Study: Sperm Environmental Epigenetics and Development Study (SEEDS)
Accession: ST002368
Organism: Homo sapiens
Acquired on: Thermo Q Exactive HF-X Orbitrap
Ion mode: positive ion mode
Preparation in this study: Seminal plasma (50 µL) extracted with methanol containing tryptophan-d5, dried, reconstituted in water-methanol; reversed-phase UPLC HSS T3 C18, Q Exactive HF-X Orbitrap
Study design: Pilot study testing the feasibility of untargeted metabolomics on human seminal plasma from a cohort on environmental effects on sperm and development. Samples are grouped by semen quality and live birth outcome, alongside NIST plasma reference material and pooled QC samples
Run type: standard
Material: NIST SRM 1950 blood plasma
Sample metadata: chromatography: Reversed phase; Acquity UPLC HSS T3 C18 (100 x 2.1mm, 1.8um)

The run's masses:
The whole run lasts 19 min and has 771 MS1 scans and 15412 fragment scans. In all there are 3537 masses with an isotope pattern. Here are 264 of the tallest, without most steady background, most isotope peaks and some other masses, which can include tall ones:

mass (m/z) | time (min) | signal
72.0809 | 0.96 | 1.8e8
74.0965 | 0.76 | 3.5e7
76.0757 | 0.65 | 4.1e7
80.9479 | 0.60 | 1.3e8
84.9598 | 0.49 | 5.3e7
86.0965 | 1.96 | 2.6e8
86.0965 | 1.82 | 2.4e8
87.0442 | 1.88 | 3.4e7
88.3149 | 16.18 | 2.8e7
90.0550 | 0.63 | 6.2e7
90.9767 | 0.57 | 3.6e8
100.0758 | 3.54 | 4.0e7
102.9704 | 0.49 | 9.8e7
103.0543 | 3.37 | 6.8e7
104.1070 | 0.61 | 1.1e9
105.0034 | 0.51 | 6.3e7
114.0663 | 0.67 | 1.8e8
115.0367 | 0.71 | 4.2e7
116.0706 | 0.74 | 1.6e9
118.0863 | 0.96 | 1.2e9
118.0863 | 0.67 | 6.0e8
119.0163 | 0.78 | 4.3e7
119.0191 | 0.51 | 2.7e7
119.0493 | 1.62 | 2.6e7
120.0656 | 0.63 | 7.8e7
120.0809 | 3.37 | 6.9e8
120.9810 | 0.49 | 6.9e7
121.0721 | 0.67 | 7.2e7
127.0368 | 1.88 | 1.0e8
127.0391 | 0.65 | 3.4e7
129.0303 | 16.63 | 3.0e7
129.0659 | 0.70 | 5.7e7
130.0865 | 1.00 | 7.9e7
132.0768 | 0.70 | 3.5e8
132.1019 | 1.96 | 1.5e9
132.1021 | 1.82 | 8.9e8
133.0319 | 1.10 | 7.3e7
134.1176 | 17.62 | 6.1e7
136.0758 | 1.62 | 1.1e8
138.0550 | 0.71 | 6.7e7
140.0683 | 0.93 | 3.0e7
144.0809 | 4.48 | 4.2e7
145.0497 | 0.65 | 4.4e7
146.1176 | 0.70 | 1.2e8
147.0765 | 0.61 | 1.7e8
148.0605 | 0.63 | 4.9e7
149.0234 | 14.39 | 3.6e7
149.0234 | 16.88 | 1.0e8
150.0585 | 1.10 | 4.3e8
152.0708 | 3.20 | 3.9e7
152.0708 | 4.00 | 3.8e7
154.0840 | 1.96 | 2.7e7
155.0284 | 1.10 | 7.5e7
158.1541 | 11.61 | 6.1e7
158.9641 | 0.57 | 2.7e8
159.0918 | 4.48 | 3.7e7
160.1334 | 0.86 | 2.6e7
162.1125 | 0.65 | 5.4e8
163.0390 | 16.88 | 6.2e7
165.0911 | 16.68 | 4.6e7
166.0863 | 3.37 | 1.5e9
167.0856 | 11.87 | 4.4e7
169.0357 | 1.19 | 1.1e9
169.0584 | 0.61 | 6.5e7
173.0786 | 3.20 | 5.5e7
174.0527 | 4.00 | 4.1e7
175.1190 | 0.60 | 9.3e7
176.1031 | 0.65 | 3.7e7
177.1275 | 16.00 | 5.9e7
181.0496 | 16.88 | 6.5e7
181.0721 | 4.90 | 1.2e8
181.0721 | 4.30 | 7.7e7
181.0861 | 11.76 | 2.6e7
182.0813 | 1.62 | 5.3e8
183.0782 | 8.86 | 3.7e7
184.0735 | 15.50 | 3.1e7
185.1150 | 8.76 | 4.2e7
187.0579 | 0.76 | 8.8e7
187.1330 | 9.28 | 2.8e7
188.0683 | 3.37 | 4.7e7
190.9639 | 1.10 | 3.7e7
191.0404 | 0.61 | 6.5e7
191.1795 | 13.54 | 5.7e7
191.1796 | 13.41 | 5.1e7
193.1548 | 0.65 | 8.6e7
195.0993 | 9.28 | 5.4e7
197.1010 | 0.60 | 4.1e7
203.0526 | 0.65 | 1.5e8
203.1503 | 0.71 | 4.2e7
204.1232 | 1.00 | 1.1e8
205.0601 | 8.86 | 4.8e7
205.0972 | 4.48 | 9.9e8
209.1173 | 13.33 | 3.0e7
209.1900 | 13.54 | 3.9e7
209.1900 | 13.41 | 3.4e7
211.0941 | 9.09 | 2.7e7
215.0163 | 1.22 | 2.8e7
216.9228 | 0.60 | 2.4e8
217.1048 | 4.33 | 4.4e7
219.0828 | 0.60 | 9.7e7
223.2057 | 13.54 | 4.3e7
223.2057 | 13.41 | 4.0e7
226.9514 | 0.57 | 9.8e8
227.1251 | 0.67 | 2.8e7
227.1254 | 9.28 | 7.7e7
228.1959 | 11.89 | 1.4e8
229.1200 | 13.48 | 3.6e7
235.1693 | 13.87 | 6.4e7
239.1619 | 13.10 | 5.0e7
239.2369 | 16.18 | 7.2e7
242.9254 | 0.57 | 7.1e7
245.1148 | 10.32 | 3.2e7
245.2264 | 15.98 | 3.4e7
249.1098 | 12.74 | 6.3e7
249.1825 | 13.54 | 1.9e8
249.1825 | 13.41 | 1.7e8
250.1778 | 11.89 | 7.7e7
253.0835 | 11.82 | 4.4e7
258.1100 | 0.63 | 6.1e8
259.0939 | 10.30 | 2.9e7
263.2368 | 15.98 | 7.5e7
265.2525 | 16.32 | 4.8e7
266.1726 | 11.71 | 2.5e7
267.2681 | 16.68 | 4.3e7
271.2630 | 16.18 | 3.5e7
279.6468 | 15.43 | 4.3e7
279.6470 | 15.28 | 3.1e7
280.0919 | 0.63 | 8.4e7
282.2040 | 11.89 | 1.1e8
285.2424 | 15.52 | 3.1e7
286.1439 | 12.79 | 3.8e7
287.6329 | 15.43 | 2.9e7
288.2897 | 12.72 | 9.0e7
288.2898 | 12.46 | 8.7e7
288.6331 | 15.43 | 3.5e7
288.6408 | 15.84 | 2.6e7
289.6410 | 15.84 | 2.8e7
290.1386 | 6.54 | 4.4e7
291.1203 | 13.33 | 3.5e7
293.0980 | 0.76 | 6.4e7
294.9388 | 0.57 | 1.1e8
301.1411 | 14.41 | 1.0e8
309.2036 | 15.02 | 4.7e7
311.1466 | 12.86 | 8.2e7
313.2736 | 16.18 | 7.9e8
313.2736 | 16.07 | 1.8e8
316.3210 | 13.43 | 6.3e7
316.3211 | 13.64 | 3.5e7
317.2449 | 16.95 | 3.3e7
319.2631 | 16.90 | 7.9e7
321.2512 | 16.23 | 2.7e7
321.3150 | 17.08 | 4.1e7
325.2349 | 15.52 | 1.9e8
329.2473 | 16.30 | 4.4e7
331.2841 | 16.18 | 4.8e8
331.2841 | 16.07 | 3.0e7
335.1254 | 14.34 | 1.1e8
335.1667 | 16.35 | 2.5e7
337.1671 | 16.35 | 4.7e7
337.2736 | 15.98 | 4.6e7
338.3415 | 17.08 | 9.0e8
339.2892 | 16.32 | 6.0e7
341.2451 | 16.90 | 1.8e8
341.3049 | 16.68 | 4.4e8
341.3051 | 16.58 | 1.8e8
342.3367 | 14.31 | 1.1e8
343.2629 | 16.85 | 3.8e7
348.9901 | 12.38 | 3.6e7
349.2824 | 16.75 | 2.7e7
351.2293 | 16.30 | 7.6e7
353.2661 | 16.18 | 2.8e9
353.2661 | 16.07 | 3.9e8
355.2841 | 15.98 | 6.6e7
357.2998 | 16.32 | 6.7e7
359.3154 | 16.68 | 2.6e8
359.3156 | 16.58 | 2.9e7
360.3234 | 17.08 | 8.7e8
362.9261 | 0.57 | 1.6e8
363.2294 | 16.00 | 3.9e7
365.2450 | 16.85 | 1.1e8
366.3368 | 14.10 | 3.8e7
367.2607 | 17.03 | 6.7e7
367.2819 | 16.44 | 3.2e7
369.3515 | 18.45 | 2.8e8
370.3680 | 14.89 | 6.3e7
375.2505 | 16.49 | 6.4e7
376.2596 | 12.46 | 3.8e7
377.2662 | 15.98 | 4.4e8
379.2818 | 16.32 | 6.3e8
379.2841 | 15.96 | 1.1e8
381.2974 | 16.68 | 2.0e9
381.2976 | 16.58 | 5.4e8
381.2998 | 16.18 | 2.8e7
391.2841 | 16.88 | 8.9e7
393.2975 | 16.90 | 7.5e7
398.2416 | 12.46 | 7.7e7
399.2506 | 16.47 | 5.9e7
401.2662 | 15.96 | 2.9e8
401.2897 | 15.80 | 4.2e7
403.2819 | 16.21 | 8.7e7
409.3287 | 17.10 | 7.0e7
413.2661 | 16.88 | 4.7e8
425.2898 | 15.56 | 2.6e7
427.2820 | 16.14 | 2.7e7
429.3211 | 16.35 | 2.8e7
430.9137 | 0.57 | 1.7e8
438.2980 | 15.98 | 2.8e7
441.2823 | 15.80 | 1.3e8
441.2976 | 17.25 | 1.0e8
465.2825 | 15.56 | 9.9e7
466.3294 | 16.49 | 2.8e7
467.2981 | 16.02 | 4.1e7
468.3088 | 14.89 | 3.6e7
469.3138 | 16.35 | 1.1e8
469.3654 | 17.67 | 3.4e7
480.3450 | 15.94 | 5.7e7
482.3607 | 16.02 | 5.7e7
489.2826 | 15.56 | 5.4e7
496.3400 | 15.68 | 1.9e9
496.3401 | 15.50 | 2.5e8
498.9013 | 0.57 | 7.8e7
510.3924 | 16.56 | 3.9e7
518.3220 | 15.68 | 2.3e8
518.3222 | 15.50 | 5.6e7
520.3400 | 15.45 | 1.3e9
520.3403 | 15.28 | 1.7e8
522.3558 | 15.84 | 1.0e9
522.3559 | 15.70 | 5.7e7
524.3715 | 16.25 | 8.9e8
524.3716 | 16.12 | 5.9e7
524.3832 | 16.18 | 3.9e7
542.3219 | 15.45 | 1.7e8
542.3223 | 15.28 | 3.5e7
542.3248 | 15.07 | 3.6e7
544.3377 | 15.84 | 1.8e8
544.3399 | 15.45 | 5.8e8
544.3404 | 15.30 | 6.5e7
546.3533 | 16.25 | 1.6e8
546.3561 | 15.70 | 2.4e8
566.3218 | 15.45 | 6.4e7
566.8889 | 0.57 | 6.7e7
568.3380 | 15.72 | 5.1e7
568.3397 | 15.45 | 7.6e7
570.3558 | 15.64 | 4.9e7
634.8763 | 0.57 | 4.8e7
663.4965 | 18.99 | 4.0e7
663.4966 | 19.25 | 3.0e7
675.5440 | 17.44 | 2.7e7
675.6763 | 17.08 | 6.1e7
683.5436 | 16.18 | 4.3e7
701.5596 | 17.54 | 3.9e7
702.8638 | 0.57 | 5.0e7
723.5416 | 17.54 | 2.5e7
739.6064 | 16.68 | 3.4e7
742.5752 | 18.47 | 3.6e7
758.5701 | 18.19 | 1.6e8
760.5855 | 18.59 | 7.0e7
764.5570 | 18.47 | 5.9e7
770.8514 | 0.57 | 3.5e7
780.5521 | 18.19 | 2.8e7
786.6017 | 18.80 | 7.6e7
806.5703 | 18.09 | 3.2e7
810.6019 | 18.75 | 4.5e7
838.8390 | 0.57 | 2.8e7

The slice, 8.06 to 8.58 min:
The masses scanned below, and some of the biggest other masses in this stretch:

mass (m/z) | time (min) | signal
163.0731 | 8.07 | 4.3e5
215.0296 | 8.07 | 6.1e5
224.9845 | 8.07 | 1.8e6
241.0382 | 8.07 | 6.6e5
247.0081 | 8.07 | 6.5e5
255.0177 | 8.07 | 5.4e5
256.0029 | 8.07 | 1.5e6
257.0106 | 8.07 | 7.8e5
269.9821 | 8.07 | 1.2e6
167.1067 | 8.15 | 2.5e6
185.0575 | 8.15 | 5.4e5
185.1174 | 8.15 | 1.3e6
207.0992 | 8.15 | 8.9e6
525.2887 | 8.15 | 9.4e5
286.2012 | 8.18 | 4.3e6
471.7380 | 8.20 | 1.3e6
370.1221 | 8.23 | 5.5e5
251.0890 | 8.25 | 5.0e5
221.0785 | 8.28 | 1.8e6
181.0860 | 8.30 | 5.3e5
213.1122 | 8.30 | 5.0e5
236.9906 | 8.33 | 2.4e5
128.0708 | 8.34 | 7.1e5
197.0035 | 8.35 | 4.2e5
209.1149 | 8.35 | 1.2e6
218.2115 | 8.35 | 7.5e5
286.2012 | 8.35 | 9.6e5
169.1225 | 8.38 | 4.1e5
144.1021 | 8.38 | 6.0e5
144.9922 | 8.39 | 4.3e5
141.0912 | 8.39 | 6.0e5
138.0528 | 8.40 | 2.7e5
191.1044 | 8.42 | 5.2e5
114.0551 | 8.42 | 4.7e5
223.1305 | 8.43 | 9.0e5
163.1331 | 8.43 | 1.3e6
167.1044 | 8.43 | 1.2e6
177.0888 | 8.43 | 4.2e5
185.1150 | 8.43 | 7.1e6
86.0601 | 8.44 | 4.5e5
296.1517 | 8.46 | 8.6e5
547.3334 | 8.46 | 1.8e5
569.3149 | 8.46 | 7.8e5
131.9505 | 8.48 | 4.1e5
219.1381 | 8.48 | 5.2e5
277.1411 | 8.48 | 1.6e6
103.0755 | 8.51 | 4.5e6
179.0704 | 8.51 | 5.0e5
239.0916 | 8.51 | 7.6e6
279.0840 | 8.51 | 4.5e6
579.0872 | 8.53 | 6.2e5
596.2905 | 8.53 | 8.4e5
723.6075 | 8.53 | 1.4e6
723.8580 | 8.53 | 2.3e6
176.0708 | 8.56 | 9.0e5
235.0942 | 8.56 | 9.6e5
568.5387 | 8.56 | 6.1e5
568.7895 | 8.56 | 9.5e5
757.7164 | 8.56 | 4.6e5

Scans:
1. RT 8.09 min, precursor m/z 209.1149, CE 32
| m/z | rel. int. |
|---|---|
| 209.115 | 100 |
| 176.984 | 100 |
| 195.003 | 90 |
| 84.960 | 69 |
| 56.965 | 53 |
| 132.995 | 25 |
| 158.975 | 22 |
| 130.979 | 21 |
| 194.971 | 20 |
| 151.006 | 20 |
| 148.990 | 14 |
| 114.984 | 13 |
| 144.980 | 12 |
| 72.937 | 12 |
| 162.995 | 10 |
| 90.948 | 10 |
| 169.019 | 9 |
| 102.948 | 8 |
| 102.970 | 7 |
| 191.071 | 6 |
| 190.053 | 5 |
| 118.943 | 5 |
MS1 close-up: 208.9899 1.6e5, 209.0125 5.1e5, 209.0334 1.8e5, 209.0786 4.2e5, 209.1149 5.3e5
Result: Best ion formula, uncertain: C10H18NaO3+. The call may need more than this one scan. Much of the strong signal is not assigned to this ion. The spectrum may be mixed.

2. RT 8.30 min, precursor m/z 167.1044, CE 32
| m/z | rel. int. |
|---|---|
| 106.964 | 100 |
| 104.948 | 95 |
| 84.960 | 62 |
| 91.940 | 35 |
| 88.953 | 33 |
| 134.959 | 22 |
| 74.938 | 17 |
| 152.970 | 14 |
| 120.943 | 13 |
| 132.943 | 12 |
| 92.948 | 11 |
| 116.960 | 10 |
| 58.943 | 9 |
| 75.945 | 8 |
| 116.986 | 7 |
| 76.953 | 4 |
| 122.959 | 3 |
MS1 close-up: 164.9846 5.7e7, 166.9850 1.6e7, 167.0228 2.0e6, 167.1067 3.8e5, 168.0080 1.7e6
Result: Likely inorganic or metal-containing ion. The spectrum may be mixed.

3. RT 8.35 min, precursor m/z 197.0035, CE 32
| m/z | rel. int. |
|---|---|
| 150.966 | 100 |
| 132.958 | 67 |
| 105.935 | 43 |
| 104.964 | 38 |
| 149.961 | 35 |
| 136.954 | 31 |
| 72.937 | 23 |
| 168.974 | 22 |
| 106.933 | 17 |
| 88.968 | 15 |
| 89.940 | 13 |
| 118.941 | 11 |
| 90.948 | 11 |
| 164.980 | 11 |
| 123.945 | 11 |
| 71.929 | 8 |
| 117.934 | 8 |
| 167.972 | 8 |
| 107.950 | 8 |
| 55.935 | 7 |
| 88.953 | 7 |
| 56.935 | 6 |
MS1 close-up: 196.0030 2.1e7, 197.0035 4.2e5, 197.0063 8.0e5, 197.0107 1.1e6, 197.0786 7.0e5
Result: Likely inorganic or metal-containing ion. The spectrum may be mixed.

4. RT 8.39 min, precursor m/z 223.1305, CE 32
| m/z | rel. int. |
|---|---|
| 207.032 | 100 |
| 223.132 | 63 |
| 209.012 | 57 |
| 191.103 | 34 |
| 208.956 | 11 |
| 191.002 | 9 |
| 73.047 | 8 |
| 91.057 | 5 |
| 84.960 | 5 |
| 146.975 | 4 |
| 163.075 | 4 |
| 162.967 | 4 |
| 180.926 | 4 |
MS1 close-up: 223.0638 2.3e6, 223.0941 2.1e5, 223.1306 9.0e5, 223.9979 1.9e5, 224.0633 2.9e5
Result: Likely siloxane background ion. The spectrum may be mixed.

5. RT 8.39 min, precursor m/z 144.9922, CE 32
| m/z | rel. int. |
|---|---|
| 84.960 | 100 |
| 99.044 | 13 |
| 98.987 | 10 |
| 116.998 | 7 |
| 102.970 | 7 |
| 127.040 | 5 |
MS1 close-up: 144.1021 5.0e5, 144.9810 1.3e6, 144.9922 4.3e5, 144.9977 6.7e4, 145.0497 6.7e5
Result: Likely inorganic or metal-containing ion. This scan alone may not settle the call. The spectrum may be mixed.

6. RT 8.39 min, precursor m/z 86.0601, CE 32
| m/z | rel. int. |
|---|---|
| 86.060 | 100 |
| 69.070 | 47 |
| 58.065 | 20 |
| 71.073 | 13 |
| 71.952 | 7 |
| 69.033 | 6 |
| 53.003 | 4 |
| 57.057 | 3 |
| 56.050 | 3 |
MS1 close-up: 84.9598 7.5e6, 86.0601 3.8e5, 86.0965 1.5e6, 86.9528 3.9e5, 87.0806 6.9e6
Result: Ion formula C4H8NO+; adduct and structure open. May be an in-source fragment. The spectrum may be mixed.

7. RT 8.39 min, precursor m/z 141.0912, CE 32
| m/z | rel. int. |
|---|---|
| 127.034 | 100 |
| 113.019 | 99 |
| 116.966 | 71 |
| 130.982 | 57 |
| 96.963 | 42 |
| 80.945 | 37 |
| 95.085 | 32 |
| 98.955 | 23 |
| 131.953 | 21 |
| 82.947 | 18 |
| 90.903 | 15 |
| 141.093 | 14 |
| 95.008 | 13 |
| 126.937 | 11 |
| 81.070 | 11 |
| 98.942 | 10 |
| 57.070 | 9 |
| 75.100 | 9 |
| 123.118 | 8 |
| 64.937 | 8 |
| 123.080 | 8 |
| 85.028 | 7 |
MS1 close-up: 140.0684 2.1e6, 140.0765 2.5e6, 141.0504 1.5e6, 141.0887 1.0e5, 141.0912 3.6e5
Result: Best ion formula, uncertain: C8H13O2+. The call may need more than this one scan. Much of the strong signal is not assigned to this ion. The spectrum may be mixed.

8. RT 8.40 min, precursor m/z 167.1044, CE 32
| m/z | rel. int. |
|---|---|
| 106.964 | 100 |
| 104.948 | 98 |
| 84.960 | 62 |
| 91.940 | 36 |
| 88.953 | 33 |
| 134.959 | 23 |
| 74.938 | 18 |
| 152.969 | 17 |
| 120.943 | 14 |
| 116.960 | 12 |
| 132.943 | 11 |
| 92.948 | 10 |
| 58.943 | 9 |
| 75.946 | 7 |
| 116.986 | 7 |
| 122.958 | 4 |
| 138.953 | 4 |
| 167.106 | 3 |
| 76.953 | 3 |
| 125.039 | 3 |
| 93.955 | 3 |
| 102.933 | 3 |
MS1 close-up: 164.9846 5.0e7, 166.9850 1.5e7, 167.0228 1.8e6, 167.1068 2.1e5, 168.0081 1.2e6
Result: Likely inorganic or metal-containing ion. The spectrum may be mixed.

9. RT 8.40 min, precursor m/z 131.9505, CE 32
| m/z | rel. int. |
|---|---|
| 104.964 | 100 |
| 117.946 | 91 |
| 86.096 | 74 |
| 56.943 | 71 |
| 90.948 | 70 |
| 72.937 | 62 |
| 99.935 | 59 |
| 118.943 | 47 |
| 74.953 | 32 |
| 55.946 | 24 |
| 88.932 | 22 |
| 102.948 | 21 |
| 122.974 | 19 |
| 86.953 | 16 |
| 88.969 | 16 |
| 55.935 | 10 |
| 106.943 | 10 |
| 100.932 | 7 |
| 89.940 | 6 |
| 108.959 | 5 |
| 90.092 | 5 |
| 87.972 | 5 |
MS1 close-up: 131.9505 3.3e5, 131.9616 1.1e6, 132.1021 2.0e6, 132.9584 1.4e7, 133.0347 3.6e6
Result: Likely inorganic or metal-containing ion. The spectrum may be mixed.

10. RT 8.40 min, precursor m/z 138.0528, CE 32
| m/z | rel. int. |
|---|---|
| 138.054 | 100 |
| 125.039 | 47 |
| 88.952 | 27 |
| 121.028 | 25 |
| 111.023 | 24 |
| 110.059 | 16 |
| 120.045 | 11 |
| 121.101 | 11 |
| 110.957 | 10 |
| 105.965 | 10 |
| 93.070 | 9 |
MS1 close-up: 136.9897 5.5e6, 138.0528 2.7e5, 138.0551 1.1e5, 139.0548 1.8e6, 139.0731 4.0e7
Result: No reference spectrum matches. Formula: undetermined. The spectrum may be mixed.

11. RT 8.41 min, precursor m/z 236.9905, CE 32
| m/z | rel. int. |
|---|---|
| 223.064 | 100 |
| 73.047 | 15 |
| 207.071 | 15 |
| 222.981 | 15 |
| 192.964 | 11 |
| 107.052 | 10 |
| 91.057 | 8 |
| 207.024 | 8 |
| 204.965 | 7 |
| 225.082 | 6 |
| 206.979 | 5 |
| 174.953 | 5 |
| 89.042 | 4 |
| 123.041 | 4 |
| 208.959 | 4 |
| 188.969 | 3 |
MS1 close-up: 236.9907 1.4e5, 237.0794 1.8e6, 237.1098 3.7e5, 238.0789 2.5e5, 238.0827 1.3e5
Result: Likely siloxane background ion. The spectrum may be mixed.

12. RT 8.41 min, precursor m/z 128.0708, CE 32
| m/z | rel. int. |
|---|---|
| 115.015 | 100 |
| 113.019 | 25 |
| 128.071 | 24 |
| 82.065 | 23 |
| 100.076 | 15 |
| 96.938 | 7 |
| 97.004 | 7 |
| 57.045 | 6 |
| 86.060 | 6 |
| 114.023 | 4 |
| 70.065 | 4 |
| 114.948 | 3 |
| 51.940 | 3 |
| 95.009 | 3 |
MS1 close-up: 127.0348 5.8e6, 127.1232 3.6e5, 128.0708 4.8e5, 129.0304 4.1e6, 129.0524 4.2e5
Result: Ion formula C6H10NO2+; adduct and structure open. This scan alone may not settle the call. Much of the strong signal is not assigned to this ion. The spectrum may be mixed.

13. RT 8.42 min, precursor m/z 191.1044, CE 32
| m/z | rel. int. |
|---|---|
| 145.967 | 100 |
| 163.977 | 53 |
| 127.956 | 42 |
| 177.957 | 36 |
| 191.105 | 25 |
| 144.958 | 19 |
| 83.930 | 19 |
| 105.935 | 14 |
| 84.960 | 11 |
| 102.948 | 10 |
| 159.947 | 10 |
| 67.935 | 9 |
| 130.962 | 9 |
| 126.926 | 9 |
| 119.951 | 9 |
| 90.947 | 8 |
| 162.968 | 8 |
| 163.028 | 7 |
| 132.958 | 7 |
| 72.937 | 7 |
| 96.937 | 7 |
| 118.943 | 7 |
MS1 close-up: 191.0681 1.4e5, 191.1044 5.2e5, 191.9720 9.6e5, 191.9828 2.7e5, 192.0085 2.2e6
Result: Likely inorganic or metal-containing ion. The spectrum may be mixed.

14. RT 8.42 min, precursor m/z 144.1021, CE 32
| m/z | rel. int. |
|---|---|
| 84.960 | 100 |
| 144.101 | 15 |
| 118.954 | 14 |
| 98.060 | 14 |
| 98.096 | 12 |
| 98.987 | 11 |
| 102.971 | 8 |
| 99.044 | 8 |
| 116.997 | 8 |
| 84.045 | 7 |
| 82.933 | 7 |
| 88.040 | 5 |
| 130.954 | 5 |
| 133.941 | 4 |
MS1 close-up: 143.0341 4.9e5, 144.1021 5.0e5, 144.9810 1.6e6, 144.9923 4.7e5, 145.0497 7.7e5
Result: Ion formula C7H14NO2+; adduct and structure open. Much of the strong signal is not assigned to this ion. The spectrum may be mixed.

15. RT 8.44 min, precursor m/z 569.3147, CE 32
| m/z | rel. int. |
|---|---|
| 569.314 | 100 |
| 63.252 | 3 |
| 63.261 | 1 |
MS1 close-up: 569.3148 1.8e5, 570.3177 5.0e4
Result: Ion formula C24H50NaO13+; adduct and structure open. This ion alone may not settle the call.

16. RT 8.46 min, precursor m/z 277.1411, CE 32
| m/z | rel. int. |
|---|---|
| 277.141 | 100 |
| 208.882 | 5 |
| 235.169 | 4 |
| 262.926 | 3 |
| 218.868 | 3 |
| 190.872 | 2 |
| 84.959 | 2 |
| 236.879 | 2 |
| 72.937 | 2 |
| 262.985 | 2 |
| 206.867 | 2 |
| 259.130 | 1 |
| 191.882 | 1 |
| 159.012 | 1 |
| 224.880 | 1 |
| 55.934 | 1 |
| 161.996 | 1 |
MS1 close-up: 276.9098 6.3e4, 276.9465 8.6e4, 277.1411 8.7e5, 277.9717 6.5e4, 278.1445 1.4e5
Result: Likely inorganic or metal-containing ion.

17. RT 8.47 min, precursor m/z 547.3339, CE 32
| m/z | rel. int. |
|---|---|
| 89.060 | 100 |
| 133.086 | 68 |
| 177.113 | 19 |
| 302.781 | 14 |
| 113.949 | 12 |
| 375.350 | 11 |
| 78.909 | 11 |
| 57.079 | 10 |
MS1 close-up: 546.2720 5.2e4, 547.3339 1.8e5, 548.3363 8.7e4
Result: Likely dodecaethylene glycol, OCCOCCOCCOCCOCCOCCOCCOCCOCCOCCOCCOCCO (C24H50O13, [M+H]+). Class: Organooxygen compounds.
Candidates for C24H50O13 [M+H]+, with the chance of each:
- dodecaethylene glycol, OCCOCCOCCOCCOCCOCCOCCOCCOCCOCCOCCOCCO: 0.81
- something else: 0.19
Assigned peaks:
- 177.113 C8H17O4+ (piece *CCOCCOCCOCCO)
- 133.086 C6H13O3+ (piece *CCOCCOCCO)
- 89.060 C4H9O2+ (piece *CCOCCO)

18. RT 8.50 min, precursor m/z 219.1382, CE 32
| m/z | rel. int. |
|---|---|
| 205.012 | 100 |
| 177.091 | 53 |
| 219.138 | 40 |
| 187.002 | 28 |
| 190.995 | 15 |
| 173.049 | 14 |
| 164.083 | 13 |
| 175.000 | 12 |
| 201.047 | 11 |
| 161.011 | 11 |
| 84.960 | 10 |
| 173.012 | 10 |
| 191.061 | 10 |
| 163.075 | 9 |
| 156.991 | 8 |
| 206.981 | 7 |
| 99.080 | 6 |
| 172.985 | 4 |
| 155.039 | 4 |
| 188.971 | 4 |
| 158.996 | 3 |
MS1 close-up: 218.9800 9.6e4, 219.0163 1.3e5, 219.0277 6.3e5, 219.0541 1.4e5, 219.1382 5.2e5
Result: Best ion formula, uncertain: C14H19O2+. May be an in-source fragment. Much of the strong signal is not assigned to this ion. The spectrum may be mixed.

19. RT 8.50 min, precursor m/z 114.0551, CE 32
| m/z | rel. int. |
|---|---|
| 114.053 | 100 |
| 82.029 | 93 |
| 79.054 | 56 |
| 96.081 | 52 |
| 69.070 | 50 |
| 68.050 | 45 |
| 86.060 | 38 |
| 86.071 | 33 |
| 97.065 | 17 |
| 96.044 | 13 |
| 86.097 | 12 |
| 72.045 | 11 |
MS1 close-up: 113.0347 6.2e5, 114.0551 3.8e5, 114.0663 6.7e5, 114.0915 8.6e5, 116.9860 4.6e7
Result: Ion C5H8NO2+, likely [M+H]+ of C5H7NO2; structure open. The spectrum may be mixed.

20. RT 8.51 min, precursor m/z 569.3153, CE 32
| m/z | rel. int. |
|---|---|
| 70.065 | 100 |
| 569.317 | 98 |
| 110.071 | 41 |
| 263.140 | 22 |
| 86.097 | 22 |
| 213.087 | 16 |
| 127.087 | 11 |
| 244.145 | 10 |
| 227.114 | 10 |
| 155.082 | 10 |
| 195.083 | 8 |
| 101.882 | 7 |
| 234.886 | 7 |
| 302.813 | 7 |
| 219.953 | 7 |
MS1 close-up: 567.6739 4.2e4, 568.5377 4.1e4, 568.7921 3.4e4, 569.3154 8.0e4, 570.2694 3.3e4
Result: Comes out with scan 17, and together they fit one molecule, C24H50O13, as [M+H]+ there and [M+Na]+ here. From this scan alone: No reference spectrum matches. Formula: undetermined. Low-mass fragments fit 110.071 C5H8N3+, 86.097 C5H12N+, 70.065 C4H8N+. Often a marker: 110.071 (histidine immonium), 86.097 (leucine or isoleucine immonium), 70.065 (proline immonium); isomers are possible.

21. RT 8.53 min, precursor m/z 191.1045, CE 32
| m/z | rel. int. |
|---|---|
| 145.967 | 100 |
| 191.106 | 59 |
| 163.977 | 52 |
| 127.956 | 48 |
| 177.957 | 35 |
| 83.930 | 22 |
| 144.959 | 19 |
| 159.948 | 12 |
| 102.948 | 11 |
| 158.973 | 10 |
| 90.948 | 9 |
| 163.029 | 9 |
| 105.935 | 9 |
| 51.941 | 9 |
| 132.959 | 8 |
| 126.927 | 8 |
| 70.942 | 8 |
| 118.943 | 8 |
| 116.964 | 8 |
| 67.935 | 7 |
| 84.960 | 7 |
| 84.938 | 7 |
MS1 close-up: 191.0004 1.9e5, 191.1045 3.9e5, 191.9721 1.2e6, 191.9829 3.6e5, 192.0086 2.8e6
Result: Likely inorganic or metal-containing ion. The spectrum may be mixed.

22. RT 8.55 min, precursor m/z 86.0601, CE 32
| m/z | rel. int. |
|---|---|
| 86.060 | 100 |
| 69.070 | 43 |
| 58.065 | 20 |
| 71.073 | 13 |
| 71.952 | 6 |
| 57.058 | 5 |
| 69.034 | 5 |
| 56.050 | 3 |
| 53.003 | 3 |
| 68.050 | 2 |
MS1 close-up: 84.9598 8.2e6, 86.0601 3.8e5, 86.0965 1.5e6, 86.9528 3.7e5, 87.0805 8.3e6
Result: Ion formula C4H8NO+; adduct and structure open. May be an in-source fragment. The spectrum may be mixed.

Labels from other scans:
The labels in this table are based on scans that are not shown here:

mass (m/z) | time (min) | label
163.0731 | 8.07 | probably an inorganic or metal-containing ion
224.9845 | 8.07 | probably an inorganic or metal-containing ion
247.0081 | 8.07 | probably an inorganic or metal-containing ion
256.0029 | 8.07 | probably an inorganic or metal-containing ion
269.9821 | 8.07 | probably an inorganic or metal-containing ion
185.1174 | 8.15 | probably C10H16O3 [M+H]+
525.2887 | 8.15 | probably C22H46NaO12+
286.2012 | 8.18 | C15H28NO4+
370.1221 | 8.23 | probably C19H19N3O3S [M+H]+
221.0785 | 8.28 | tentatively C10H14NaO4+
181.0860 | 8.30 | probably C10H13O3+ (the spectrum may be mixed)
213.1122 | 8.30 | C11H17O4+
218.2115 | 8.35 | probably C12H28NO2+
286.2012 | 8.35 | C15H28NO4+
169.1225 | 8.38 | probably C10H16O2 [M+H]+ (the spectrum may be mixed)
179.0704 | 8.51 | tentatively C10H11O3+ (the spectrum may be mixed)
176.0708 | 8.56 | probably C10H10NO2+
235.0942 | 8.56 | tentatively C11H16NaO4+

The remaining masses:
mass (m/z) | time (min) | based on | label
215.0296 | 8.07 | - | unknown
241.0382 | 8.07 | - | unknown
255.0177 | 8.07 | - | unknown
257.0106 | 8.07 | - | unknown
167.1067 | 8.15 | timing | probably [M+H-H2O]+ of the molecule that gives 185.1174 (C10H16O3)
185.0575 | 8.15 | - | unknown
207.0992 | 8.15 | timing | probably [M+Na]+ of the molecule that gives 185.1174 (C10H16O3)
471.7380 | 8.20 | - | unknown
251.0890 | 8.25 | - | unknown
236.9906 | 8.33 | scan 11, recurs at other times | probably a siloxane background ion (perhaps background, or a peak's tail)
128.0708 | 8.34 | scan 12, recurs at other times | probably C6H10NO2+ (the spectrum may be mixed) (perhaps background, or a peak's tail)
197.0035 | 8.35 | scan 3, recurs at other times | probably an inorganic or metal-containing ion (perhaps background, or a peak's tail)
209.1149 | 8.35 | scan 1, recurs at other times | tentatively C10H18NaO3+ (the spectrum may be mixed) (perhaps background, or a peak's tail)
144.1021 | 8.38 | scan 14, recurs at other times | probably C7H14NO2+ (the spectrum may be mixed) (perhaps background, or a peak's tail)
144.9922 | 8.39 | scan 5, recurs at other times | probably an inorganic or metal-containing ion (perhaps background, or a peak's tail)
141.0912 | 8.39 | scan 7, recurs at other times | tentatively C8H13O2+ (the spectrum may be mixed) (perhaps background, or a peak's tail)
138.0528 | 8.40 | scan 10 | unknown
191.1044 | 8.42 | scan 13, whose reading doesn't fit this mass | unknown
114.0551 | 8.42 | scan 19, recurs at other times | probably C5H7NO2 [M+H]+ (the spectrum may be mixed) (perhaps background, or a peak's tail)
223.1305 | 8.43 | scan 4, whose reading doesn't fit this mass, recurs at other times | unknown (perhaps background, or a peak's tail)
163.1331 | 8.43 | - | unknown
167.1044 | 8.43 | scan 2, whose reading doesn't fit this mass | unknown
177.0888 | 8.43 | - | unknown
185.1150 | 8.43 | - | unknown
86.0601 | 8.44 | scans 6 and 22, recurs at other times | probably C4H8NO+ (the spectrum may be mixed) (perhaps background, or a peak's tail)
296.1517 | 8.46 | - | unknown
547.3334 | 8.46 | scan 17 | likely dodecaethylene glycol, C24H50O13 [M+H]+, usually a lab contaminant
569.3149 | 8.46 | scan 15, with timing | probably [M+Na]+ of the molecule that gives 547.3334 (likely dodecaethylene glycol), usually a lab contaminant
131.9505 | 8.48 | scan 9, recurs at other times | probably an inorganic or metal-containing ion (perhaps background, or a peak's tail)
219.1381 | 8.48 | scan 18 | tentatively C14H19O2+ (the spectrum may be mixed)
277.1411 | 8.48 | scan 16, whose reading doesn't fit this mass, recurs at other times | unknown (perhaps background, or a peak's tail)
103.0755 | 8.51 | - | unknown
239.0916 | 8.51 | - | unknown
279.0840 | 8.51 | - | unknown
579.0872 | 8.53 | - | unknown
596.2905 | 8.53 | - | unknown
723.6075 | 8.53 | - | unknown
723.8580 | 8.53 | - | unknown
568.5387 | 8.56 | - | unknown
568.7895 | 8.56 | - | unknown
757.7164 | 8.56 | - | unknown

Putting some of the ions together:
- At 8.15 min, 3 masses probably come from one molecule, C10H16O3: 185.1174 [M+H]+, 207.0992 [M+Na]+ and 167.1067 [M+H-H2O]+.
- At 8.46 min, 2 masses probably come from one molecule, likely dodecaethylene glycol (C24H50O13), usually a lab contaminant: 547.3334 [M+H]+ and 569.3149 [M+Na]+.